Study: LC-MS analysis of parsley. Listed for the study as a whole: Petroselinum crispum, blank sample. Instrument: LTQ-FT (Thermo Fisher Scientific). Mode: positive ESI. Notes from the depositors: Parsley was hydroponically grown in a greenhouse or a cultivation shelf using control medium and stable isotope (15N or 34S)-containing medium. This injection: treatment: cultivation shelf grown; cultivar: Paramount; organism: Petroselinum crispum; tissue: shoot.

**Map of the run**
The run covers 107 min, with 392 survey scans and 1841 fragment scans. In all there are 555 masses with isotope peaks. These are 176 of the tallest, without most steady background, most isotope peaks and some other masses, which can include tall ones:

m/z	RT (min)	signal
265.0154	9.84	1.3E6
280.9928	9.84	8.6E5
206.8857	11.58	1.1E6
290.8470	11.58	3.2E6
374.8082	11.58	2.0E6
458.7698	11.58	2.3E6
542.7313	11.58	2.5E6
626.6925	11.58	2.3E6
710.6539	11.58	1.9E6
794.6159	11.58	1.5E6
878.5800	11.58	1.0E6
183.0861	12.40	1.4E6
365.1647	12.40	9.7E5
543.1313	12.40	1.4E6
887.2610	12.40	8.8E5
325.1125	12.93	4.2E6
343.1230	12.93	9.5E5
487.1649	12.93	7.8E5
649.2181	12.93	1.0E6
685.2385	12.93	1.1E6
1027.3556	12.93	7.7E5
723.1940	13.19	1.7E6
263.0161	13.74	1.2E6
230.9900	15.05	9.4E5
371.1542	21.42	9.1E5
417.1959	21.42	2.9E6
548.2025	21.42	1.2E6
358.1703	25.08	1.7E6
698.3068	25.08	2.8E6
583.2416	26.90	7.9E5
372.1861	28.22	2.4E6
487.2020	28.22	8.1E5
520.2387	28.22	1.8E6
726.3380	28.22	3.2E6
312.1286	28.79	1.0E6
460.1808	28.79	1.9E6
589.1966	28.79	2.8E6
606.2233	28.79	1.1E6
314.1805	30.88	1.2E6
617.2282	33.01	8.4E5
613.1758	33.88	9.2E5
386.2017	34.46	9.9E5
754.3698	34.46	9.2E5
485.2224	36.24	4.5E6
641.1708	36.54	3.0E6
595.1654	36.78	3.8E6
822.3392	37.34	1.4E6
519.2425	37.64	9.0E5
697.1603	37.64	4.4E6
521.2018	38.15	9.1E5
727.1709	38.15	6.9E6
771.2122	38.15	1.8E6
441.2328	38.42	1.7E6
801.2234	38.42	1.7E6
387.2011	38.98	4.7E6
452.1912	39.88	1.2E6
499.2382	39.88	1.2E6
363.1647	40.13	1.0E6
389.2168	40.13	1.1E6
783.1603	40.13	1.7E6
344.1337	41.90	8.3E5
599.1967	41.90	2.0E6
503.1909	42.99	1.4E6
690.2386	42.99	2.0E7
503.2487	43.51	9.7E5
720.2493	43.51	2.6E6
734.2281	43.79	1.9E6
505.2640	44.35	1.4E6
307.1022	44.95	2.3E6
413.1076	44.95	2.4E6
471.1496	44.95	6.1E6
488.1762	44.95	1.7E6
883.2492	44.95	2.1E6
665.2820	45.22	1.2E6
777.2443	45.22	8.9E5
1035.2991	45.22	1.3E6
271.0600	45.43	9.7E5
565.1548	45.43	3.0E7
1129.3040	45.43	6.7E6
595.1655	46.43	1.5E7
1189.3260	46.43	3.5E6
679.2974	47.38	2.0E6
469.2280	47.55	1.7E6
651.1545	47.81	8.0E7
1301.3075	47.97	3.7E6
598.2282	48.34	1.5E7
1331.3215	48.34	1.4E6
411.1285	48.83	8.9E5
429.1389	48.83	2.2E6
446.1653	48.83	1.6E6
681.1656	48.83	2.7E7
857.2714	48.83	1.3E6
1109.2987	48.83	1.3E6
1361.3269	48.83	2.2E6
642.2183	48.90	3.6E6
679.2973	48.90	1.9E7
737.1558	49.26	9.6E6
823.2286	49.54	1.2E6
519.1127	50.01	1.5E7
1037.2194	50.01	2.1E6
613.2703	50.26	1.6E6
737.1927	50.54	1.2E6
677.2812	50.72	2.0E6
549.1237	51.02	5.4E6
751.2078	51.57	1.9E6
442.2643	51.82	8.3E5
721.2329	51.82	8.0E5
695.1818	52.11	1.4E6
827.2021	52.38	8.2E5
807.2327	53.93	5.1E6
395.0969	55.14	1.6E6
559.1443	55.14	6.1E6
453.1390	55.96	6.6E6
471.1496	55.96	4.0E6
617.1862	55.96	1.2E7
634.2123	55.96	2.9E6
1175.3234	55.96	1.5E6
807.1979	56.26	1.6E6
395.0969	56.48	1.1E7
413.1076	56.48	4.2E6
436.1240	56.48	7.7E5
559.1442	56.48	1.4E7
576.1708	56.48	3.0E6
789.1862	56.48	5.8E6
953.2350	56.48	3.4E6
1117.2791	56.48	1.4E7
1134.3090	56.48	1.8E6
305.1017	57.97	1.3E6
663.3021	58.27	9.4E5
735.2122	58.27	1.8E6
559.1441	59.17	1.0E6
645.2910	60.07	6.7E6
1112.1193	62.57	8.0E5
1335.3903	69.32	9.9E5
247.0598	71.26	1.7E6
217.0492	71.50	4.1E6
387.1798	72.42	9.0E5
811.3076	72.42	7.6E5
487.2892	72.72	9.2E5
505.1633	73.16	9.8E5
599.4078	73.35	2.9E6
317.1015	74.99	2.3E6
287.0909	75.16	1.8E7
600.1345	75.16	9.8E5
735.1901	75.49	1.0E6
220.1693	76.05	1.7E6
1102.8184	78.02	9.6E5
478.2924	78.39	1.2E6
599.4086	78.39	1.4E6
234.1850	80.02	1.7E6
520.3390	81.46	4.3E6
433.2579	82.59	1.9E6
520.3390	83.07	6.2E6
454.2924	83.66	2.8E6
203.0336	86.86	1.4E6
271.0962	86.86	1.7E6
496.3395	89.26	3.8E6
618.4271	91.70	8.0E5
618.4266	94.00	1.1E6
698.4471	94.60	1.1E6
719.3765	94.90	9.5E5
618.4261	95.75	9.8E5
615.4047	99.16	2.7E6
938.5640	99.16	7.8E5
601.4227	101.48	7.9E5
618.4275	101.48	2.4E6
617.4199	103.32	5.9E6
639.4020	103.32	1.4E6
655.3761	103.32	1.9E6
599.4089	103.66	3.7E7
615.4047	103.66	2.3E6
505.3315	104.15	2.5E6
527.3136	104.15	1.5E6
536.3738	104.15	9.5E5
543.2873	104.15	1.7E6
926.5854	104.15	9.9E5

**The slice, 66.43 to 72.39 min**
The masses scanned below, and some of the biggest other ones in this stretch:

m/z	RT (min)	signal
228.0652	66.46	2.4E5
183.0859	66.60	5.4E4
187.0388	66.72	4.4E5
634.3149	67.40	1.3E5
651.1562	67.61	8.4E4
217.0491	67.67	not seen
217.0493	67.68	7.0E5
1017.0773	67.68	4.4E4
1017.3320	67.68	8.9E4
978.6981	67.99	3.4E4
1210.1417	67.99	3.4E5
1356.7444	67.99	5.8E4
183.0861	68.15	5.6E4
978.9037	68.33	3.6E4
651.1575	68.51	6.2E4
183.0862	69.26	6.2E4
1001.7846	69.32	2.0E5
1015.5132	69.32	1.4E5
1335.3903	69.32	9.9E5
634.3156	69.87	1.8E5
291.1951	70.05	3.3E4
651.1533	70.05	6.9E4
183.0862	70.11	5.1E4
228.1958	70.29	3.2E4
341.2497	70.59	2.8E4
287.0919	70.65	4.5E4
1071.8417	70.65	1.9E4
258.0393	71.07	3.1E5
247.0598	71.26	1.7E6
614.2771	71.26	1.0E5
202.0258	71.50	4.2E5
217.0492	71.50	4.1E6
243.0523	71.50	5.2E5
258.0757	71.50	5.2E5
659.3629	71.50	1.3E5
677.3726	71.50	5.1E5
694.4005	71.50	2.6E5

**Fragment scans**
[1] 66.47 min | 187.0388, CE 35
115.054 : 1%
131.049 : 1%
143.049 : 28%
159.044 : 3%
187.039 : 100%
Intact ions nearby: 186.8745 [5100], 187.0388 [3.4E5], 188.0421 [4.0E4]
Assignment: Likely formula C11H6O3 ([M+H]+, ion C11H7O3+). (p = 0.75). Class: Coumarins and derivatives.
Assigned peaks:
  143.049: C10H7O+
  159.044: C10H7O2+
  187.039: precursor
Possible structures for C11H6O3 [M+H]+ (probability):
  furo[2,3-g]chromen-6-one, O=c1ccc2cc3occc3cc2o1 0.28
  furo[3,2-f]chromen-7-one, O=c1ccc2c(ccc3occc32)o1 0.10
  Psoralen, O=c1ccc2cc3ccoc3cc2o1 0.09
  Pseudoisopsoralen, O=c1ccc2ccc3ccoc3c2o1 0.08
  Bakuchicin, O=c1ccc2c(ccc3ccoc32)o1 0.07
  something else 0.38

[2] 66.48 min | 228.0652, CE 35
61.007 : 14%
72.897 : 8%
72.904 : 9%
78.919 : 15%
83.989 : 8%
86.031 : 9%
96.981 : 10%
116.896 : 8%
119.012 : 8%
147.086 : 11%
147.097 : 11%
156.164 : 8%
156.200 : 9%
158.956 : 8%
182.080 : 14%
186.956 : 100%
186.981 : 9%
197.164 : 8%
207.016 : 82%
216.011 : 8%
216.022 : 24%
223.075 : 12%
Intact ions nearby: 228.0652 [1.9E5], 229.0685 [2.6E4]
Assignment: Ion formula C13H10NO3+; adduct and structure open. This ion alone may not settle the call. Some main peaks are unassigned, so the spectrum may be mixed.

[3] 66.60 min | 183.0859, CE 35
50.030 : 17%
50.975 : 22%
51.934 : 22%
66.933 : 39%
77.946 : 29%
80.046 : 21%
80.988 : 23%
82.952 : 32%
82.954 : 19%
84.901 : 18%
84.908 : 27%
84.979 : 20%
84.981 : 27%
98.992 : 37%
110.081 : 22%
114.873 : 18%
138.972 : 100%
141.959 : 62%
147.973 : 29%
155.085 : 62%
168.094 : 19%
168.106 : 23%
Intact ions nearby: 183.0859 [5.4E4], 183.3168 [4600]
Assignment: Ion formula C6H15O6+; adduct and structure open. This scan alone may not settle the call. Some main peaks are unassigned, so the spectrum may be mixed.

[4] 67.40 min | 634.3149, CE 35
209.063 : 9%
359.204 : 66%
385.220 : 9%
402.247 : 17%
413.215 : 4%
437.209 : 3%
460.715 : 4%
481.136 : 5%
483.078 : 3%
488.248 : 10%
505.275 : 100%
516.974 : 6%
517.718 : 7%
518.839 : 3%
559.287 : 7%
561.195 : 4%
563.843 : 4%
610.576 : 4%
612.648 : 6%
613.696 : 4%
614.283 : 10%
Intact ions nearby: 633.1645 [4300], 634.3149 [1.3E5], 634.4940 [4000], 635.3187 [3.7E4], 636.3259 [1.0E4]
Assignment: Precursor loses C5H7NO3 to 505.275. Formula candidates: C32H48N3O8S+ 0.08.

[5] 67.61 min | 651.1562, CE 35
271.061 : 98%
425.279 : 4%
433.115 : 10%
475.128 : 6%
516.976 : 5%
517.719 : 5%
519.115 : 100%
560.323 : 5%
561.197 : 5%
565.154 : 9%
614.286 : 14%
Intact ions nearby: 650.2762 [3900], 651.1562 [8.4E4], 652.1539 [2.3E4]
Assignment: Likely formula C29H30O17 ([M+H]+, ion C29H31O17+). (p = 0.71).
Assigned peaks:
  271.061: C15H11O5+
  433.115: C21H21O10+
  519.115: C24H23O13+
  565.154: C26H29O14+

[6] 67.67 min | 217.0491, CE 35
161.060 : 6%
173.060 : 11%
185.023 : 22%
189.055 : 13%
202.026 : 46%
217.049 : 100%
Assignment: Likely formula C12H8O4 ([M+H]+, ion C12H9O4+). (p = 0.97).
Assigned peaks:
  161.060: C10H9O2+
  173.060: C11H9O2+
  189.055: C11H9O3+
  202.026: C11H6O4+•
  217.049: precursor

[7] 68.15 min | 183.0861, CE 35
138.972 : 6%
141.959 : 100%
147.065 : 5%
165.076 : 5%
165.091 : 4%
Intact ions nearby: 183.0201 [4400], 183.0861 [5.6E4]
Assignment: Ion formula C6H15O6+; adduct and structure open. Some main peaks are unassigned, so the spectrum may be mixed.

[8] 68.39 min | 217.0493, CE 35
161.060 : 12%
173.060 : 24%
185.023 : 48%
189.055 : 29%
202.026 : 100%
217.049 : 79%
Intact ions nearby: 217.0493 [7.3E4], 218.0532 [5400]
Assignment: Likely formula C12H8O4 ([M+H]+, ion C12H9O4+). (p = 0.97).
Assigned peaks:
  161.060: C10H9O2+
  173.060: C11H9O2+
  189.055: C11H9O3+
  202.026: C11H6O4+•
  217.049: precursor

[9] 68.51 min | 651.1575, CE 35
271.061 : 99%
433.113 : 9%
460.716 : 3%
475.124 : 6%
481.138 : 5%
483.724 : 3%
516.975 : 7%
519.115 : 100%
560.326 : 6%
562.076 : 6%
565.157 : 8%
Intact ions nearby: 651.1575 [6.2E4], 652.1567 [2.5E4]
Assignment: Likely formula C29H30O17 ([M+H]+, ion C29H31O17+). (p = 0.71).
Assigned peaks:
  271.061: C15H11O5+
  433.113: C21H21O10+
  475.124: C23H23O11+
  519.115: C24H23O13+
  565.157: C26H29O14+

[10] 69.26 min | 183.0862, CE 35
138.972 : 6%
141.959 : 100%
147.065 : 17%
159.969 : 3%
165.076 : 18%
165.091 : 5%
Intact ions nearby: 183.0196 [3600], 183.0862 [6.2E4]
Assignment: Ion formula C6H15O6+; adduct and structure open. Some main peaks are unassigned, so the spectrum may be mixed.

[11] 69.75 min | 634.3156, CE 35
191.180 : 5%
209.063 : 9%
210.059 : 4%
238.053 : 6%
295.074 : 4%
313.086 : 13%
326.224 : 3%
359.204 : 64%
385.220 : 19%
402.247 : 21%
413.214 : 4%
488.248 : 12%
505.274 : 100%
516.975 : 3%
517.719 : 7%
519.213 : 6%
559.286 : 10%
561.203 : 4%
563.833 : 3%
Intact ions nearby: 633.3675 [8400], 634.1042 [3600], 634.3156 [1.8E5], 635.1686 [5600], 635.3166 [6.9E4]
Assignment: Precursor loses C5H7NO3 to 505.274. Formula candidates: C32H48N3O8S+ 0.17.

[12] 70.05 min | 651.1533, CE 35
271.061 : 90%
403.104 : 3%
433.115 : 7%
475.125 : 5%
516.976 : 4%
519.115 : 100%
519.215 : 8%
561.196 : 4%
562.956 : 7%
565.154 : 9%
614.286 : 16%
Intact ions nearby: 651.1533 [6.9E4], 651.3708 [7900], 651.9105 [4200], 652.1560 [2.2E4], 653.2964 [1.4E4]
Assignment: Likely formula C29H30O17 ([M+H]+, ion C29H31O17+). (p = 0.70).
Assigned peaks:
  271.061: C15H11O5+
  433.115: C21H21O10+
  475.125: C23H23O11+
  519.115: C24H23O13+
  565.154: C26H29O14+

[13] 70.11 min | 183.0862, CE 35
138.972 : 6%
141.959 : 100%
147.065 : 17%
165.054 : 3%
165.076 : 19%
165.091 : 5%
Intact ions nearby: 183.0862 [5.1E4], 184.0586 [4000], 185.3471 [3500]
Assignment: Ion formula C6H15O6+; adduct and structure open. Some main peaks are unassigned, so the spectrum may be mixed.

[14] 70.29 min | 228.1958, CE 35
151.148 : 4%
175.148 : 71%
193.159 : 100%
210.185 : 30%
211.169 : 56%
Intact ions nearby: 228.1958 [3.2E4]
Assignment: Likely formula C13H25NO2 ([M+H]+, ion C13H26NO2+). (p = 0.87).
Assigned peaks:
  151.148: C11H19+
  175.148: C13H19+
  193.159: C13H21O+
  210.185: C13H24NO+
  211.169: C13H23O2+
Possible structures for C13H25NO2 [M+H]+ (probability):
  13-aminotridec-8-enoic acid, NCCCCC=CCCCCCCC(=O)O 0.52
  something else 0.48

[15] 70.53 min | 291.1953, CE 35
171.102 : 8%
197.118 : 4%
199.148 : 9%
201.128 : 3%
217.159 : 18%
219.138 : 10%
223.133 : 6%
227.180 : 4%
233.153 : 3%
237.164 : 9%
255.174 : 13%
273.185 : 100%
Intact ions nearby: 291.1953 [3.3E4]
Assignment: Likely formula C18H26O3 ([M+H]+, ion C18H27O3+). (p = 0.84).
Assigned peaks:
  171.102: C9H15O3+
  199.148: C15H19+
  217.159: C15H21O+
  219.138: C14H19O2+
  223.133: C13H19O3+
  227.180: C17H23+
  237.164: C18H21+
  255.174: C18H23O+
  273.185: C18H25O2+

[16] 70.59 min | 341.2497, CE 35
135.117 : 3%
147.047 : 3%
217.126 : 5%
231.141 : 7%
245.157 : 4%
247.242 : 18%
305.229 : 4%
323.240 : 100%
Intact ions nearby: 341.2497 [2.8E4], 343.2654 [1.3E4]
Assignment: Likely formula C20H36O2S ([M+H]+, ion C20H37O2S+). (p = 0.73).
Assigned peaks:
  217.126: C11H21O2S+
  231.141: C12H23O2S+
  247.242: C18H31+
  305.229: C20H33S+
  323.240: C20H35OS+
Possible structures for C20H36O2S [M+H]+ (probability):
  2-[(9Z,12Z)-octadeca-9,12-dienyl]sulfanylacetic acid, CCCCCC=CCC=CCCCCCCCCSCC(=O)O 0.18
  something else 0.82

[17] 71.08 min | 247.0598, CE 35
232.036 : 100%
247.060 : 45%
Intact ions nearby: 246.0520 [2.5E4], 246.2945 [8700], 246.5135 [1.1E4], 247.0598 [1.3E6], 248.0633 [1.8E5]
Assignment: [M+H]+ of C13H10O5; a weak lead is Isopimpinellin, COc1c2ccoc2c(OC)c2oc(=O)ccc12 or something close to it. This scan alone may not settle the call. (p = 0.58).
Assigned peaks:
  232.036: C12H8O5+•
  247.060: precursor
Possible structures for C13H10O5 [M+H]+ (probability):
  Isopimpinellin, COc1c2ccoc2c(OC)c2oc(=O)ccc12 0.48
  5,6-dimethoxyfuro[2,3-h]chromen-2-one, COc1c(OC)c2occc2c2oc(=O)ccc12 0.07
  4,9-dimethoxyfuro[3,2-g]chromen-5-one, COc1c2occc2c(OC)c2c(=O)ccoc12 0.05
  4,9-dimethoxyfuro[2,3-g]chromen-6-one, COc1c2ccc(=O)oc2c(OC)c2ccoc12 0.04
  3,4-dimethoxyfuro[3,2-g]chromen-7-one, COc1coc2cc3oc(=O)ccc3c(OC)c12 0.04
  something else 0.32

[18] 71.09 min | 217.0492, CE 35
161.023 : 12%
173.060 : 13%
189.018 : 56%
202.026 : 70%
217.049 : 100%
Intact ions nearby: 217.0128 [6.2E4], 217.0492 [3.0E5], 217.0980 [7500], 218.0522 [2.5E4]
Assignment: [M+H]+ of C12H8O4; a weak lead is Isobergaptene, COc1cc2occc2c2oc(=O)ccc12 or something close to it. (p = 0.62). Class: Coumarins and derivatives.
Assigned peaks:
  161.023: C9H5O3+
  173.060: C11H9O2+
  202.026: C11H6O4+•
  217.049: precursor

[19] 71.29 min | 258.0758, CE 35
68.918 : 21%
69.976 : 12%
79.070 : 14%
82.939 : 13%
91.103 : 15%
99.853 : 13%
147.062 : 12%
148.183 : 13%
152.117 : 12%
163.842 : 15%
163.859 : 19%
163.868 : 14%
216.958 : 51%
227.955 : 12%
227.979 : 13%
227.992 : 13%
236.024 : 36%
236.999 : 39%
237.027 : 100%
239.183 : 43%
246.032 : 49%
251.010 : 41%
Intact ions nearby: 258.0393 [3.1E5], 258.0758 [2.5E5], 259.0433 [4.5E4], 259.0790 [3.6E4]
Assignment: Ion formula C14H12NO4+; adduct and structure open. This ion alone may not settle the call. Some main peaks are unassigned, so the spectrum may be mixed. The spectrum may be mixed.

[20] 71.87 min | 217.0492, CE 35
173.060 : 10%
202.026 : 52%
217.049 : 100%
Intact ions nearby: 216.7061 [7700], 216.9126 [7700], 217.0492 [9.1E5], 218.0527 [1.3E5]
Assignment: [M+H]+ of C12H8O4; a weak lead is Isobergaptene, COc1cc2occc2c2oc(=O)ccc12 or something close to it. (p = 0.67).
Assigned peaks:
  173.060: C11H9O2+
  202.026: C11H6O4+•
  217.049: precursor

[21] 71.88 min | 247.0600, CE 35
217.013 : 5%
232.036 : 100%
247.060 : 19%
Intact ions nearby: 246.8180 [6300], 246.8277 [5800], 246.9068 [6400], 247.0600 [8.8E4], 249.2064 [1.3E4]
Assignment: Tentatively Isopimpinellin, COc1c2ccoc2c(OC)c2oc(=O)ccc12 (C13H10O5, [M+H]+). (p = 0.53).
Assigned peaks:
  232.036: C12H8O5+•
  247.060: precursor
Possible structures for C13H10O5 [M+H]+ (probability):
  Isopimpinellin, COc1c2ccoc2c(OC)c2oc(=O)ccc12 0.53
  5,6-dimethoxyfuro[2,3-h]chromen-2-one, COc1c(OC)c2occc2c2oc(=O)ccc12 0.07
  4,9-dimethoxyfuro[3,2-g]chromen-5-one, COc1c2occc2c(OC)c2c(=O)ccoc12 0.05
  4,9-dimethoxyfuro[2,3-g]chromen-6-one, COc1c2ccc(=O)oc2c(OC)c2ccoc12 0.05
  3,4-dimethoxyfuro[3,2-g]chromen-7-one, COc1coc2cc3oc(=O)ccc3c(OC)c12 0.05
  something else 0.25

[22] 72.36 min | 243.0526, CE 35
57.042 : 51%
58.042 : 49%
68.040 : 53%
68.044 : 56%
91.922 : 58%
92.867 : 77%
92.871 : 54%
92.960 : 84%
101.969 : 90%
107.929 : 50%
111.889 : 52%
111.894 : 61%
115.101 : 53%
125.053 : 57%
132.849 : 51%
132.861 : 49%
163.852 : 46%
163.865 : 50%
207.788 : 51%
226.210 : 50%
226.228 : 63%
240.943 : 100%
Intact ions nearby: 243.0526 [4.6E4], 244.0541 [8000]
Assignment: Reads as inorganic or metal-containing ion. (p = 0.65)

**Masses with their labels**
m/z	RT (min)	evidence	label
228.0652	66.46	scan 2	probably C13H10NO3+ (the spectrum may be mixed)
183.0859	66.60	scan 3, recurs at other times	probably C6H15O6+ (the spectrum may be mixed) (perhaps background, or a peak's tail)
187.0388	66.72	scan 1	probably C11H6O3 [M+H]+
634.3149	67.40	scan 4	unknown
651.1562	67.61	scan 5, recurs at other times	probably C29H30O17 [M+H]+ (perhaps background, or a peak's tail)
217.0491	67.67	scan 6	probably C12H8O4 [M+H]+ (not in the survey scan, so doubtful)
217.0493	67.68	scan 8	probably C12H8O4 [M+H]+
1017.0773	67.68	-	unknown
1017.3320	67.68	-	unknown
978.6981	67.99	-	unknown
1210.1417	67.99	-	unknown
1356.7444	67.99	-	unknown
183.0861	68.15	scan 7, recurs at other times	probably C6H15O6+ (the spectrum may be mixed) (perhaps background, or a peak's tail)
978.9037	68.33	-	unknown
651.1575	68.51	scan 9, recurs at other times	probably C29H30O17 [M+H]+ (perhaps background, or a peak's tail)
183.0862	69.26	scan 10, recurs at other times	probably C6H15O6+ (the spectrum may be mixed) (perhaps background, or a peak's tail)
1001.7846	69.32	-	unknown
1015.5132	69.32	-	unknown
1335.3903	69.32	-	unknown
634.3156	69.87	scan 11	unknown
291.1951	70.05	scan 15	probably C18H26O3 [M+H]+
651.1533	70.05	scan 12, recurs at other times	probably C29H30O17 [M+H]+ (perhaps background, or a peak's tail)
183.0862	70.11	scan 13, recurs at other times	probably C6H15O6+ (the spectrum may be mixed) (perhaps background, or a peak's tail)
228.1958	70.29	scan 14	probably C13H25NO2 [M+H]+
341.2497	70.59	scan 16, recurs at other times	probably C20H36O2S [M+H]+ (perhaps background, or a peak's tail)
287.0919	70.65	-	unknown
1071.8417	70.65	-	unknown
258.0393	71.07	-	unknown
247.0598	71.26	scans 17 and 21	tentatively Isopimpinellin or an isomer, C13H10O5 [M+H]+
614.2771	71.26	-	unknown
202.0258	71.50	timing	probably an in-source fragment of the molecule that gives 217.0492 (tentatively Isobergaptene or an isomer)
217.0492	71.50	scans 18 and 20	tentatively Isobergaptene or an isomer, C12H8O4 [M+H]+
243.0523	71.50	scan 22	probably an inorganic or metal-containing ion
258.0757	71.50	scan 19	probably C14H12NO4+ (the spectrum may be mixed)
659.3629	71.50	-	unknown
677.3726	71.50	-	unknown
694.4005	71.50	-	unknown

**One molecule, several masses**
- At 71.50 min, 2 masses probably come from one molecule, tentatively Isobergaptene or an isomer (C12H8O4): 217.0492 [M+H]+ and 202.0258 fragment.